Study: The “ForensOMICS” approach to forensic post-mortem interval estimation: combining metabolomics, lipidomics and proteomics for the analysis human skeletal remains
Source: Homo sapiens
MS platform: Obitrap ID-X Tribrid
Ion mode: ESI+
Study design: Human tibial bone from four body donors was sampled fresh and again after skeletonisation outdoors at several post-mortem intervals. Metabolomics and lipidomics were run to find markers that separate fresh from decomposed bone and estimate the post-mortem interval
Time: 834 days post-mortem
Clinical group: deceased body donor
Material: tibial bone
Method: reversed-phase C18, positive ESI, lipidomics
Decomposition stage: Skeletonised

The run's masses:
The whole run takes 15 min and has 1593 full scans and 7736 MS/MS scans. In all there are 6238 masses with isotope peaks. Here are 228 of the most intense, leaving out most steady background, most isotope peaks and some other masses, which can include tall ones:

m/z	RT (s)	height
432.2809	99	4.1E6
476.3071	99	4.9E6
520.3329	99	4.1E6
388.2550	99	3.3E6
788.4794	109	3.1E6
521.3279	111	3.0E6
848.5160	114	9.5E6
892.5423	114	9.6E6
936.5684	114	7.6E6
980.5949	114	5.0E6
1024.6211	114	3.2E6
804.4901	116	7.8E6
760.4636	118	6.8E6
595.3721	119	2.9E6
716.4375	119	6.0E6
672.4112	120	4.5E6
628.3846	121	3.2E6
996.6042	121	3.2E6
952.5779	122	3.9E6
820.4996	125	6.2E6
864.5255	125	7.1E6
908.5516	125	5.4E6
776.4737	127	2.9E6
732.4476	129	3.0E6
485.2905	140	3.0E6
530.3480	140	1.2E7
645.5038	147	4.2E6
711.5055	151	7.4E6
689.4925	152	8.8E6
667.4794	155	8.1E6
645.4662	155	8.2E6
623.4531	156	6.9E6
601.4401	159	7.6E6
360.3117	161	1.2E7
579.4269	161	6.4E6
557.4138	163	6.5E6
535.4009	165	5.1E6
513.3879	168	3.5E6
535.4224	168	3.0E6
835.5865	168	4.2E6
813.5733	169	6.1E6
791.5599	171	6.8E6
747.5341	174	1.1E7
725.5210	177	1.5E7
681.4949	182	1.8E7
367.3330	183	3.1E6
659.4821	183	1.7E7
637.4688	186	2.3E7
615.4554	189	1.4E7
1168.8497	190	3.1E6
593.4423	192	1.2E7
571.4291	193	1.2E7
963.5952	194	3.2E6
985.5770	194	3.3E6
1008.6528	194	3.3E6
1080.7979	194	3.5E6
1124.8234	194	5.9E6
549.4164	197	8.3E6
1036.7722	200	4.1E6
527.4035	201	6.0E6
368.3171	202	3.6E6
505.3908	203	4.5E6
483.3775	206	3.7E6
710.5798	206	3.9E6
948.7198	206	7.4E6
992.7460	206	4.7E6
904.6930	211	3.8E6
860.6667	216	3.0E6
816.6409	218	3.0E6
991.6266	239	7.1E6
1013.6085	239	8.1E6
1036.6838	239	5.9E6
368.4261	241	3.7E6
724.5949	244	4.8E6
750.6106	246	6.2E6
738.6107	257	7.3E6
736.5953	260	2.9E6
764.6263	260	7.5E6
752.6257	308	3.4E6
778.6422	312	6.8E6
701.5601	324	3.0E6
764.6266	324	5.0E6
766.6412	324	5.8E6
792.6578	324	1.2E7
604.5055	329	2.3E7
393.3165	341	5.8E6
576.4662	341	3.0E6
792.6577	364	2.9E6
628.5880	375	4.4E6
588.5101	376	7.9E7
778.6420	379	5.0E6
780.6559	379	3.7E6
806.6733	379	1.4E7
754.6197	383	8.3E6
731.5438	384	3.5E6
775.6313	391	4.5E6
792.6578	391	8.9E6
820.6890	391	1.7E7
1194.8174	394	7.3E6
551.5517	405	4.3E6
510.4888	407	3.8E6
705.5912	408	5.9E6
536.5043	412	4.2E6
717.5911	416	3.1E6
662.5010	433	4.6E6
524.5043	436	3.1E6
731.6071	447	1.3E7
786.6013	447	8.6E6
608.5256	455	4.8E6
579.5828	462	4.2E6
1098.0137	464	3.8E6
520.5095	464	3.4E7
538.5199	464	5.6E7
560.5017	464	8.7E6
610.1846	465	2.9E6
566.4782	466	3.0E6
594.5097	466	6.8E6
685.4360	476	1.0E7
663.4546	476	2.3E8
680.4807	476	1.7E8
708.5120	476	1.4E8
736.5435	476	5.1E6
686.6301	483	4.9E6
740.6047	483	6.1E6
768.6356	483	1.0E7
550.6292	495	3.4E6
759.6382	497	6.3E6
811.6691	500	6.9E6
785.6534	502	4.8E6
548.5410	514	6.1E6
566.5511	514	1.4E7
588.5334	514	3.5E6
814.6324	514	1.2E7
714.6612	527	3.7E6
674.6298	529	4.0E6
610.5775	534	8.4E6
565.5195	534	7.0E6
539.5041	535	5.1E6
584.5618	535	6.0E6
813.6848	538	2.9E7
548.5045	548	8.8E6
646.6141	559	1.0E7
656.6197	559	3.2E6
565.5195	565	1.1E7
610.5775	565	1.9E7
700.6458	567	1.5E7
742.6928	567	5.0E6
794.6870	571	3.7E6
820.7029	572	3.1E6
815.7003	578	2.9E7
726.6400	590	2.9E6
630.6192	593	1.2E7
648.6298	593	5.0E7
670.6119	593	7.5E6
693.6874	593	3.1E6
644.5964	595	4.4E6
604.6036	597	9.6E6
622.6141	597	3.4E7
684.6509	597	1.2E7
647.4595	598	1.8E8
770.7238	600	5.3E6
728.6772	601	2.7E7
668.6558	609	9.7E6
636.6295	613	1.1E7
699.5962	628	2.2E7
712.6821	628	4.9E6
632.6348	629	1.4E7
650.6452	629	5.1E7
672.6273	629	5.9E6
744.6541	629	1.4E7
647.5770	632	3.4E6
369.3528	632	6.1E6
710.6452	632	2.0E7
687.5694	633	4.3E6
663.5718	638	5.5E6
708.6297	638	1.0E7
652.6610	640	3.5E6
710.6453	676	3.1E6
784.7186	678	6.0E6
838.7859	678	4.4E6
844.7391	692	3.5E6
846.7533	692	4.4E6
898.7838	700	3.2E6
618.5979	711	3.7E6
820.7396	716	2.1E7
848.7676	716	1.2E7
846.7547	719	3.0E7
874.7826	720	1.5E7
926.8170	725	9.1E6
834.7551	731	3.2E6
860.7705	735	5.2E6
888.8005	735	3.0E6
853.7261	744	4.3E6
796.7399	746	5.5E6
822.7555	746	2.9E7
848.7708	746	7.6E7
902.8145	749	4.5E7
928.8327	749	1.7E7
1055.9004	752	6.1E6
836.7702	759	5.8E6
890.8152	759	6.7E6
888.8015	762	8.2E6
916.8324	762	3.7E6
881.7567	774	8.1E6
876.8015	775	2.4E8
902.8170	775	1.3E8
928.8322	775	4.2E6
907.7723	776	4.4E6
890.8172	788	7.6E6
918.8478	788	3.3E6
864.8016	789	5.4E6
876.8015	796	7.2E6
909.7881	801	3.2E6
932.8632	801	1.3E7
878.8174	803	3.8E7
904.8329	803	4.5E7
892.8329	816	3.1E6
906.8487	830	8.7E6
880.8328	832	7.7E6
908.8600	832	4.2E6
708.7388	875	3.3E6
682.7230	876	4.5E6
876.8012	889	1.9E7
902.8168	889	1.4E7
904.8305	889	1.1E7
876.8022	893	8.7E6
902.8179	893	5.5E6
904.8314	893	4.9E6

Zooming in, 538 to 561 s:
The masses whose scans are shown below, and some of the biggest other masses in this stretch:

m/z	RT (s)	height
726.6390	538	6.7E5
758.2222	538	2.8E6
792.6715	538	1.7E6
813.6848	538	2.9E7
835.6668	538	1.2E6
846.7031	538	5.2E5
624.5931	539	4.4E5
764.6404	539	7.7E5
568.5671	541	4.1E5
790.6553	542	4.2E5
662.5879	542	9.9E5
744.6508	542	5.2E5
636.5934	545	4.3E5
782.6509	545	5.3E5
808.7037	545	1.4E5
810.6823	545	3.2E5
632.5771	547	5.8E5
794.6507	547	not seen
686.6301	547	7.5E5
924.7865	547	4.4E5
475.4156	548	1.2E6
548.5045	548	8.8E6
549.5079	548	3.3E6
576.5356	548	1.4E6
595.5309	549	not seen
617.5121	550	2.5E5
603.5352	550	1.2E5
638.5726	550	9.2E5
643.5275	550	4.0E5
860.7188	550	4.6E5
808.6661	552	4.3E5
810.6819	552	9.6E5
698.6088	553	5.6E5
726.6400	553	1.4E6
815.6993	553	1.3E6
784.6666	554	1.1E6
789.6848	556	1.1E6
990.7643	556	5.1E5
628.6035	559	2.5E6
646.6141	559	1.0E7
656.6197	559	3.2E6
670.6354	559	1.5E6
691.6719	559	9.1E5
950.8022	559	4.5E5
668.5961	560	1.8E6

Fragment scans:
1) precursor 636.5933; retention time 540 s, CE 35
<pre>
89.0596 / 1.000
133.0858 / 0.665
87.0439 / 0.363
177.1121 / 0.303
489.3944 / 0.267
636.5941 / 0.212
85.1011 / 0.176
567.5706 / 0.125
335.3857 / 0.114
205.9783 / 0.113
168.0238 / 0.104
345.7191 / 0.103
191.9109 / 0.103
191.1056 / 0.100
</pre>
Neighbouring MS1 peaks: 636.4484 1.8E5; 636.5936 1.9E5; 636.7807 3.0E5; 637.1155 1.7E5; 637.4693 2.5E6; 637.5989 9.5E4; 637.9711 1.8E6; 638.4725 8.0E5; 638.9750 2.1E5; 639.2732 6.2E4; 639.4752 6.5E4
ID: Tentative composition C40H78NO4+. Another ion of the same compound would help confirm this. Confidence 0.72. The spectrum may be mixed.
Assigned peaks: m/z 85.1011 C6H13+; m/z 87.0439 C4H7O2+; m/z 191.1056 C12H15O2+; m/z 567.5706 C37H75O3+; m/z 636.5941 precursor

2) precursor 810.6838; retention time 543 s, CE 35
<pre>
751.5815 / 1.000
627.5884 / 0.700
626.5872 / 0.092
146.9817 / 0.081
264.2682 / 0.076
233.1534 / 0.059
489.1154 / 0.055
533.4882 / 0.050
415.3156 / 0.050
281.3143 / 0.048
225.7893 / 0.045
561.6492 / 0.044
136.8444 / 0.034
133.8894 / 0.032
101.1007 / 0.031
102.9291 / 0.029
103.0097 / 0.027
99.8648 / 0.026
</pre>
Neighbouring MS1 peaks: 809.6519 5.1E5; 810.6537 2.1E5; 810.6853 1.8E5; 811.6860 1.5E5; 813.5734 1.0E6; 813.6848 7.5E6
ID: Tentative composition C48H92NO8+. A better scan would help confirm this. The spectrum may be mixed.

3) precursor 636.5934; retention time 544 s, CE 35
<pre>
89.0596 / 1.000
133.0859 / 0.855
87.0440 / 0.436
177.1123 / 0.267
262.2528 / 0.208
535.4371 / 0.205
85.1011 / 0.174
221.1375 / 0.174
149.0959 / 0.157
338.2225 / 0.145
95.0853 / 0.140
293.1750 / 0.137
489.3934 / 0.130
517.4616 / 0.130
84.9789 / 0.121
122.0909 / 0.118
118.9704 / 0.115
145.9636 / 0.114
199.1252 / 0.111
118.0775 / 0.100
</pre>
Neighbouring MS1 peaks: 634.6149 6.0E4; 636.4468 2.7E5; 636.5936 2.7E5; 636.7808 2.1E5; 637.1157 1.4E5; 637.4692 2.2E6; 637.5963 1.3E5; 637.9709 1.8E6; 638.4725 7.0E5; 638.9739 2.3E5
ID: Small ions: 149.0959 C10H13O+, 95.0853 C7H11+, 89.0596 C4H9O2+, 87.0440 C4H7O2+, 85.1011 C6H13+. Commonly read as 89.0596 (polyethylene glycol unit), though other structures fit. The spectrum may be mixed.

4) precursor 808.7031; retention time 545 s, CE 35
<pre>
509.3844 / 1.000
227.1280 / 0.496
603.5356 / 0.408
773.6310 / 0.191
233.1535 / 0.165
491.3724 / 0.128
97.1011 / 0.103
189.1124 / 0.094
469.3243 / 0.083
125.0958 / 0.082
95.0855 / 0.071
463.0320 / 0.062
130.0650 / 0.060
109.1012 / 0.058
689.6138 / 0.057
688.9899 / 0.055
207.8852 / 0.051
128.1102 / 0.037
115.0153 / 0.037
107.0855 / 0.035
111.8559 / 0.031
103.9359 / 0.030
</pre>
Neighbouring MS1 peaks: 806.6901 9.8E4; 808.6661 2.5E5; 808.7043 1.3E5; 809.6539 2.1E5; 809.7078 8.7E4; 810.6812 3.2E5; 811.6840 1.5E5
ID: Tentative composition C49H94NO7+. The spectrum may be mixed.
Assigned peaks: m/z 95.0855 C7H11+; m/z 97.1011 C7H13+; m/z 109.1012 C8H13+; m/z 125.0958 C8H13O+; m/z 189.1124 C9H17O4+; m/z 227.1280 C12H19O4+; m/z 233.1535 C15H21O2+; m/z 509.3844 C30H53O6+; m/z 603.5356 C39H71O4+

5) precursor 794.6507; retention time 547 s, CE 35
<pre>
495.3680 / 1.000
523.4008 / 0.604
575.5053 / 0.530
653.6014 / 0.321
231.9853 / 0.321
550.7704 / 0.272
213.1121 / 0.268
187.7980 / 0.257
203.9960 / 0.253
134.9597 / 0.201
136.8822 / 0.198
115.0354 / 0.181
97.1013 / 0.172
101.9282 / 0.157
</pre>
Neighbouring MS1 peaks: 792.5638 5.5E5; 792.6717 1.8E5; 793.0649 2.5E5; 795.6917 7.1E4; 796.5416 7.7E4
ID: Composition C47H88NO8+; not identified further. A better scan would help confirm this.

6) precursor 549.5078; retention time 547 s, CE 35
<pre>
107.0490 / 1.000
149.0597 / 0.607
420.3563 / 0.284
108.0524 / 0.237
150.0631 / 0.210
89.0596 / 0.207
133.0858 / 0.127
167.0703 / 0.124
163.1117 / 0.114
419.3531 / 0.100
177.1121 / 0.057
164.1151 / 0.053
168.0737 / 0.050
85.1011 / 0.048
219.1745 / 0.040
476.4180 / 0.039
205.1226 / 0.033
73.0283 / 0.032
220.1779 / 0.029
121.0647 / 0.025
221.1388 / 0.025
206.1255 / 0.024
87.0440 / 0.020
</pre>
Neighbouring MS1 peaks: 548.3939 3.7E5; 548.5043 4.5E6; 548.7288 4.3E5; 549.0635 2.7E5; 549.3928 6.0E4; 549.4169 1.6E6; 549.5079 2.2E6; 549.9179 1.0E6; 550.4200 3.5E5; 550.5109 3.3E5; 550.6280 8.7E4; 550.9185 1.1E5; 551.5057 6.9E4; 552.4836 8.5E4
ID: Likely Irganox 1076, CCCCCCCCCCCCCCCCCCOC(=O)CCc1cc(C(C)(C)C)c(O)c(C(C)(C)C)c1 or a close isomer (C35H62O3, [M+NH4]+). Confidence 0.78. Likely class: Fatty Acyls. What was isolated is the M+1 isotope of that ion. The spectrum may be mixed.

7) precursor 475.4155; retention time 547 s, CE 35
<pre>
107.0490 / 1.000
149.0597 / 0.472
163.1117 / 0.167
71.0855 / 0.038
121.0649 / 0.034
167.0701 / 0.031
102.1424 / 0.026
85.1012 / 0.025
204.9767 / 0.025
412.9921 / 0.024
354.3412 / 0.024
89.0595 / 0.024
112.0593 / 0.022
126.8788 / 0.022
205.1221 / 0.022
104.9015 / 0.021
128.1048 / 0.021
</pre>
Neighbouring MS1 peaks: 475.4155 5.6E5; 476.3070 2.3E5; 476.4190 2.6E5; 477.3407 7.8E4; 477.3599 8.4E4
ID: Tentatively octadecyl 3-(3-tert-butyl-4-hydroxyphenyl)propanoate, CCCCCCCCCCCCCCCCCCOC(=O)CCc1ccc(O)c(C(C)(C)C)c1 or a related isomer (C31H54O3, [M+H]+). Confidence 0.52. Likely class: Fatty Acyls.
Assigned peaks: m/z 107.0490 C7H7O+; m/z 149.0597 C9H9O2+; m/z 163.1117 C11H15O+
Possible structures for C31H54O3 [M+H]+ (probability): octadecyl 3-(3-tert-butyl-4-hydroxyphenyl)propanoate, CCCCCCCCCCCCCCCCCCOC(=O)CCc1ccc(O)c(C(C)(C)C)c1 0.41; tetradecyl 3-(3,5-ditert-butyl-4-hydroxyphenyl)propanoate, CCCCCCCCCCCCCCOC(=O)CCc1cc(C(C)(C)C)c(O)c(C(C)(C)C)c1 0.04; not listed 0.55

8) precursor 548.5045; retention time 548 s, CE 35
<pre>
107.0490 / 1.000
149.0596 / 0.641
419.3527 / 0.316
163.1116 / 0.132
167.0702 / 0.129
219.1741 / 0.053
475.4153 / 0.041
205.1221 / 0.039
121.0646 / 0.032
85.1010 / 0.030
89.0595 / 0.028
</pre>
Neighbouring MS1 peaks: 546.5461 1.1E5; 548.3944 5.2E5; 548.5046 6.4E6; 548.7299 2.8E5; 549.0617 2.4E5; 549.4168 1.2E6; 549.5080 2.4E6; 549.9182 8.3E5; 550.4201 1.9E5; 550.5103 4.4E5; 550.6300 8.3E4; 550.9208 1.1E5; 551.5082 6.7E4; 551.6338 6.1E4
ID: Composition C35H66NO3+; not identified further. Confidence 0.99. Likely class: Fatty Acyls.
Assigned peaks: m/z 107.0490 C7H7O+; m/z 149.0596 C9H9O2+; m/z 163.1116 C11H15O+; m/z 167.0702 C9H11O3+; m/z 219.1741 C15H23O+; m/z 419.3527 C27H47O3+; m/z 475.4153 C31H55O3+

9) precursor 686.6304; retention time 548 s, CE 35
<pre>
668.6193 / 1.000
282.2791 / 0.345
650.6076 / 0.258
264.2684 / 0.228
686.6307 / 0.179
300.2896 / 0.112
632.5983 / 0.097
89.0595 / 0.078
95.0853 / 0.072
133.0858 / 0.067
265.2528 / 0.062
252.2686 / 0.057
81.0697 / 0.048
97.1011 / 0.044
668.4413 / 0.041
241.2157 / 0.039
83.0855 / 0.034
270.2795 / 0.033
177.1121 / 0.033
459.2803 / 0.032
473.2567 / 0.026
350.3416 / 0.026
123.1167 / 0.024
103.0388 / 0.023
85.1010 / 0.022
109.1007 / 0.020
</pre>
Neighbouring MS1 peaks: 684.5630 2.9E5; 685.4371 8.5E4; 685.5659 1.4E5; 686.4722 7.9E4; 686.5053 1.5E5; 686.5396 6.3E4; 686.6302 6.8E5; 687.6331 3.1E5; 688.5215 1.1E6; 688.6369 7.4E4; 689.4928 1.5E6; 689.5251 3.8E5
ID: A weak lead: Cer 41:0;O5, C41H83NO6, [M+H]+. Confidence 0.52.
Assigned peaks: m/z 81.0697 C6H9+; m/z 95.0853 C7H11+; m/z 97.1011 C7H13+; m/z 252.2686 C17H34N+; m/z 264.2684 C18H34N+; m/z 265.2528 C18H33O+; m/z 282.2791 C18H36NO+; m/z 300.2896 C18H38NO2+; m/z 632.5983 C41H78NO3+; m/z 650.6076 C41H80NO4+; m/z 668.6193 C41H82NO5+; m/z 686.6307 precursor

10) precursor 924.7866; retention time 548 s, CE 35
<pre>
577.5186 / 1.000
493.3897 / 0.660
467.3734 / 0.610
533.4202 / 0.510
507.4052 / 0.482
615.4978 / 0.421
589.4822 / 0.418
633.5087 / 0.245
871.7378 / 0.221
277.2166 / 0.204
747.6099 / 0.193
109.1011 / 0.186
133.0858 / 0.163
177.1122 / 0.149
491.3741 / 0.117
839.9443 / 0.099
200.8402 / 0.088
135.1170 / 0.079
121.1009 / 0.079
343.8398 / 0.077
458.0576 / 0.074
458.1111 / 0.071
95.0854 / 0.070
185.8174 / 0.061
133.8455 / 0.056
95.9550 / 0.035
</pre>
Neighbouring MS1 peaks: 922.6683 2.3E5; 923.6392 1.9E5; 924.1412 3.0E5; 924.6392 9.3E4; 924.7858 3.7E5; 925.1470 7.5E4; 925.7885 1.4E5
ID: Tentative composition C55H106NO9+. The spectrum may be mixed.
Assigned peaks: m/z 95.0854 C7H11+; m/z 109.1011 C8H13+; m/z 121.1009 C9H13+; m/z 135.1170 C10H15+; m/z 277.2166 C18H29O2+; m/z 467.3734 C28H51O5+; m/z 491.3741 C30H51O5+; m/z 493.3897 C30H53O5+; m/z 507.4052 C31H55O5+; m/z 577.5186 C37H69O4+; m/z 871.7378 C55H99O7+

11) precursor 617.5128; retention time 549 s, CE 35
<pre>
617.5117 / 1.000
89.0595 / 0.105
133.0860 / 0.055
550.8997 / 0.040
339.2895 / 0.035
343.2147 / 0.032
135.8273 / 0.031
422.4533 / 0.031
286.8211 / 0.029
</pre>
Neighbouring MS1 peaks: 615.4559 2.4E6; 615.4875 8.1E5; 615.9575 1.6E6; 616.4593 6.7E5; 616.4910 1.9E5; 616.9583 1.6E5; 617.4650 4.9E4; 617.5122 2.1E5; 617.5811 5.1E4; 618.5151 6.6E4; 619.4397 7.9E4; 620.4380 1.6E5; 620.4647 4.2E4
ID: Tentative composition C37H70NaO5+. The spectrum may be mixed.
Assigned peaks: m/z 339.2895 C21H39O3+; m/z 617.5117 precursor

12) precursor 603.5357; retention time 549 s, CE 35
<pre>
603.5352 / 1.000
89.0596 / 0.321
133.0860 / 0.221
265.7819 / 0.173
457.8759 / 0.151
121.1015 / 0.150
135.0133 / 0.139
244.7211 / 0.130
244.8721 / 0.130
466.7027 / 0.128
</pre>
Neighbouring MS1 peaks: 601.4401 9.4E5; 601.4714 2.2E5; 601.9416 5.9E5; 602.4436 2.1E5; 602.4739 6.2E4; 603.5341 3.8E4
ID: Tentative composition C39H71O4+.

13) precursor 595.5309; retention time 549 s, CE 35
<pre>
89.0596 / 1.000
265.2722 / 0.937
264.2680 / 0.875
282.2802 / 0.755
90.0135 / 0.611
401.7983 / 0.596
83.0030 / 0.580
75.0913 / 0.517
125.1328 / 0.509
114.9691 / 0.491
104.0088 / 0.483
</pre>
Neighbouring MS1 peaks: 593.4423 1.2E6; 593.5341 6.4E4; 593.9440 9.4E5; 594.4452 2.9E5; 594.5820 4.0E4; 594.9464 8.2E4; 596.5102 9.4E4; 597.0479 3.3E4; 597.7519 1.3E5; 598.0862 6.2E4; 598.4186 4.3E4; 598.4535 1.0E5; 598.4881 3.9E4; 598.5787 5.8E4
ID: Composition C37H71O5+; not identified further. A better scan would help confirm this. Some main peaks are unassigned, so the spectrum may be mixed.

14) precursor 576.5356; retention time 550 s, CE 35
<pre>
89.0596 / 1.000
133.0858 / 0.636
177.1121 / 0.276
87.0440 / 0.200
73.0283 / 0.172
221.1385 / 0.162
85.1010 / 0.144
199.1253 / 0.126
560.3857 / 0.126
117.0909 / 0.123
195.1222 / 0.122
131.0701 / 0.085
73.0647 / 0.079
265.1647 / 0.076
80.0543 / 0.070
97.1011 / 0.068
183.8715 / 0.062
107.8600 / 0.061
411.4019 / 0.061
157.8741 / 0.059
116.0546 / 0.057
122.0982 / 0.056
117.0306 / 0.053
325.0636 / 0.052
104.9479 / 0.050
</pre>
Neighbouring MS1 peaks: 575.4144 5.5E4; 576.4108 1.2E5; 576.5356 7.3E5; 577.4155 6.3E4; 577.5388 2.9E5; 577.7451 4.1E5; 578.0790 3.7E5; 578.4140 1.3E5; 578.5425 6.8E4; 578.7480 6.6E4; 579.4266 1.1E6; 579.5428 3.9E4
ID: Small ions: 131.0701 C6H11O3+, 117.0909 C6H13O2+, 97.1011 C7H13+, 89.0596 C4H9O2+, 87.0440 C4H7O2+, 85.1010 C6H13+, 73.0647 C4H9O+, 73.0283 C3H5O2+. Commonly read as 89.0596 (polyethylene glycol unit), though other structures fit.

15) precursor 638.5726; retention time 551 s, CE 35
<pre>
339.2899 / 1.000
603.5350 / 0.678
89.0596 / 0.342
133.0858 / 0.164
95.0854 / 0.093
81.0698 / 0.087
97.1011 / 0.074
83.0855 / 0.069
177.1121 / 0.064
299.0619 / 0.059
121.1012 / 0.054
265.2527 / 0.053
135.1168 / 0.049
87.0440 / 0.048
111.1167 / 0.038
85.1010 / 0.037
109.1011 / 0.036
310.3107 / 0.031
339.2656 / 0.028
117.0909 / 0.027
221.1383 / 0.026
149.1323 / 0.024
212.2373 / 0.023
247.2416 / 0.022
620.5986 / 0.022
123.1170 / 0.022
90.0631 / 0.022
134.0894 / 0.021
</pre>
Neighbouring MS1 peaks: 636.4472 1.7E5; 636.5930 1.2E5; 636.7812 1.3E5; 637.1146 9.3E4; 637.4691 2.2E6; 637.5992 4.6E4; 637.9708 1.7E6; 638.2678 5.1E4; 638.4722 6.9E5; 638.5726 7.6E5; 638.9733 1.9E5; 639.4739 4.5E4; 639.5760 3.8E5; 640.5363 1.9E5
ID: Tentative composition C39H76NO5+.
Assigned peaks: m/z 81.0698 C6H9+; m/z 83.0855 C6H11+; m/z 87.0440 C4H7O2+; m/z 95.0854 C7H11+; m/z 97.1011 C7H13+; m/z 121.1012 C9H13+; m/z 135.1168 C10H15+; m/z 265.2527 C18H33O+; m/z 339.2899 C21H39O3+; m/z 603.5350 C39H71O4+

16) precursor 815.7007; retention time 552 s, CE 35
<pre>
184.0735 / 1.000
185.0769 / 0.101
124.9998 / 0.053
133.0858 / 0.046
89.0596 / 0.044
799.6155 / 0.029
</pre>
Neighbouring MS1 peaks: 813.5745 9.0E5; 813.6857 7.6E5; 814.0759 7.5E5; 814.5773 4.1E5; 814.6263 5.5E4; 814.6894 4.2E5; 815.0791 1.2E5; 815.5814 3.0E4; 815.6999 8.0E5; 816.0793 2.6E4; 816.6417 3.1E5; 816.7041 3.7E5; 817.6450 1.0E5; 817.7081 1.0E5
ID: Lipid: SM 42:1;O2 (C47H95N2O6P, [M+H]+). Sum composition; the individual chains are not resolved.
Assigned peaks: m/z 124.9998 C2H6O4P+; m/z 184.0735 C5H15NO4P+

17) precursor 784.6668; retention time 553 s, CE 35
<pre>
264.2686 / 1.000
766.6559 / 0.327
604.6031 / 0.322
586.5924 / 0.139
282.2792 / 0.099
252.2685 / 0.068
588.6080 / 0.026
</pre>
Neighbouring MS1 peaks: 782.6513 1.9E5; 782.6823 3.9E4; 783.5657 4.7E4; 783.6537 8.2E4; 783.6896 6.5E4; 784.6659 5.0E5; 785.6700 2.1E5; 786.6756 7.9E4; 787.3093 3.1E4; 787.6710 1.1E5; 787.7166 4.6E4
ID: Fragments are those of a hexosylceramide. Mass fits HexCer 18:1;O2/22:0, C46H89NO8, as [M+H]+. Double-bond positions are not determined.
Assigned peaks: m/z 252.2685 C17H34N+; m/z 264.2686 C18H34N+; m/z 282.2792 C18H36NO+; m/z 586.5924 C40H76NO+; m/z 604.6031 C40H78NO2+; m/z 766.6559 C46H88NO7+

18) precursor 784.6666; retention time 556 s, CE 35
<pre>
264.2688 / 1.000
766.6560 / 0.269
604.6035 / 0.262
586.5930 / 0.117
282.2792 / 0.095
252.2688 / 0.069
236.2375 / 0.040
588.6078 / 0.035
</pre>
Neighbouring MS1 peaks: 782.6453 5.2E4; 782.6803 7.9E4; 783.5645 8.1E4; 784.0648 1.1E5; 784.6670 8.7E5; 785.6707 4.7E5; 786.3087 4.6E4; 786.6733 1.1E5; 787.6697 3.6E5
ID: Level 3: HexCer 18:1;O2/22:0 | C46H89NO8 | [M+H]+.
Assigned peaks: m/z 252.2688 C17H34N+; m/z 264.2688 C18H34N+; m/z 282.2792 C18H36NO+; m/z 586.5930 C40H76NO+; m/z 604.6035 C40H78NO2+; m/z 766.6560 C46H88NO7+

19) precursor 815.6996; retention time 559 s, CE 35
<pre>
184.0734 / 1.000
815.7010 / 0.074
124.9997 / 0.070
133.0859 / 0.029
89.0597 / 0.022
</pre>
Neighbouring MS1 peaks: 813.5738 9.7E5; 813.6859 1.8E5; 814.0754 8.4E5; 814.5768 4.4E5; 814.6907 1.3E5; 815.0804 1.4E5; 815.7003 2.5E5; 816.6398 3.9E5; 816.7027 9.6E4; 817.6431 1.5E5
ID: sphingomyelin; SM 42:1;O2; C47H95N2O6P; [M+H]+.
Assigned peaks: m/z 124.9997 C2H6O4P+; m/z 184.0734 C5H15NO4P+; m/z 815.7010 precursor

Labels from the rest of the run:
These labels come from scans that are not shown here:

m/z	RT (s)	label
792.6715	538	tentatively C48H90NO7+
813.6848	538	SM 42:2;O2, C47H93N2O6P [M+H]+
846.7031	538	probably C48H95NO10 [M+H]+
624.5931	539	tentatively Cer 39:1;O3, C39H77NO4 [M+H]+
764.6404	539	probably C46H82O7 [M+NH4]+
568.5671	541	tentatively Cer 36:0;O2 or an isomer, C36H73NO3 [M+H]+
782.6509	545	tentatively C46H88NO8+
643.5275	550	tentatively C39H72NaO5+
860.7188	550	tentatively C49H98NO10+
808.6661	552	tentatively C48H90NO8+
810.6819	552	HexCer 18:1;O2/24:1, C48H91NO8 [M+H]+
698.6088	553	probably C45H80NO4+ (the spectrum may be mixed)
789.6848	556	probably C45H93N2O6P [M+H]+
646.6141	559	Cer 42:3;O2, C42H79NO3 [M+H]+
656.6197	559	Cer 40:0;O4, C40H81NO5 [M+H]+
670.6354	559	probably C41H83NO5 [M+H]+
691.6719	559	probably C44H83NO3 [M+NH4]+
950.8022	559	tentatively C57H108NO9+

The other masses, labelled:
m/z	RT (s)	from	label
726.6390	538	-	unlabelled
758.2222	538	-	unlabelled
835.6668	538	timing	probably [M+Na]+ of the molecule that gives 813.6848 (SM 42:2;O2)
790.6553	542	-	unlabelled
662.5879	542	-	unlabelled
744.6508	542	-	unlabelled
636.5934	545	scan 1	tentatively C40H78NO4+ (the spectrum may be mixed)
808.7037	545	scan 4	tentatively C49H94NO7+ (the spectrum may be mixed)
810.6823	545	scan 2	tentatively C48H92NO8+ (the spectrum may be mixed)
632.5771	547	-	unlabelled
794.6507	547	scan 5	probably C47H88NO8+ (not in the survey scan, so doubtful)
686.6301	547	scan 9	tentatively Cer 41:0;O5, C41H83NO6 [M+H]+
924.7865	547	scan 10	tentatively C55H106NO9+ (the spectrum may be mixed)
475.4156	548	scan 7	tentatively octadecyl 3-(3-tert-butyl-4-hydroxyphenyl)propanoate or an isomer, C31H54O3 [M+H]+, usually a lab contaminant
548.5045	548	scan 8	C35H66NO3+
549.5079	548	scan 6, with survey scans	probably an isotope peak of 548.5045
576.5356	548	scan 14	unlabelled
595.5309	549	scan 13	probably C37H71O5+ (the spectrum may be mixed) (not in the survey scan, so doubtful)
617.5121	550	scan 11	tentatively C37H70NaO5+ (the spectrum may be mixed)
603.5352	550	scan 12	tentatively C39H71O4+
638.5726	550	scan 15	tentatively C39H76NO5+
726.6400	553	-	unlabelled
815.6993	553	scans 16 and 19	SM 42:1;O2, C47H95N2O6P [M+H]+
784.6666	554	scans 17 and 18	HexCer 18:1;O2/22:0, C46H89NO8 [M+H]+
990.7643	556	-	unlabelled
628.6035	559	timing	probably [M+H-H2O]+ of the molecule that gives 646.6141 (Cer 42:3;O2)
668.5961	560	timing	probably [M+Na]+ of the molecule that gives 646.6141 (Cer 42:3;O2)

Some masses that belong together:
- At 538 s, 2 masses probably come from one molecule, SM 42:2;O2 (C47H93N2O6P): 813.6848 [M+H]+ and 835.6668 [M+Na]+.
- At 559 s, 3 masses probably come from one molecule, Cer 42:3;O2 (C42H79NO3): 646.6141 [M+H]+, 668.5961 [M+Na]+ and 628.6035 [M+H-H2O]+.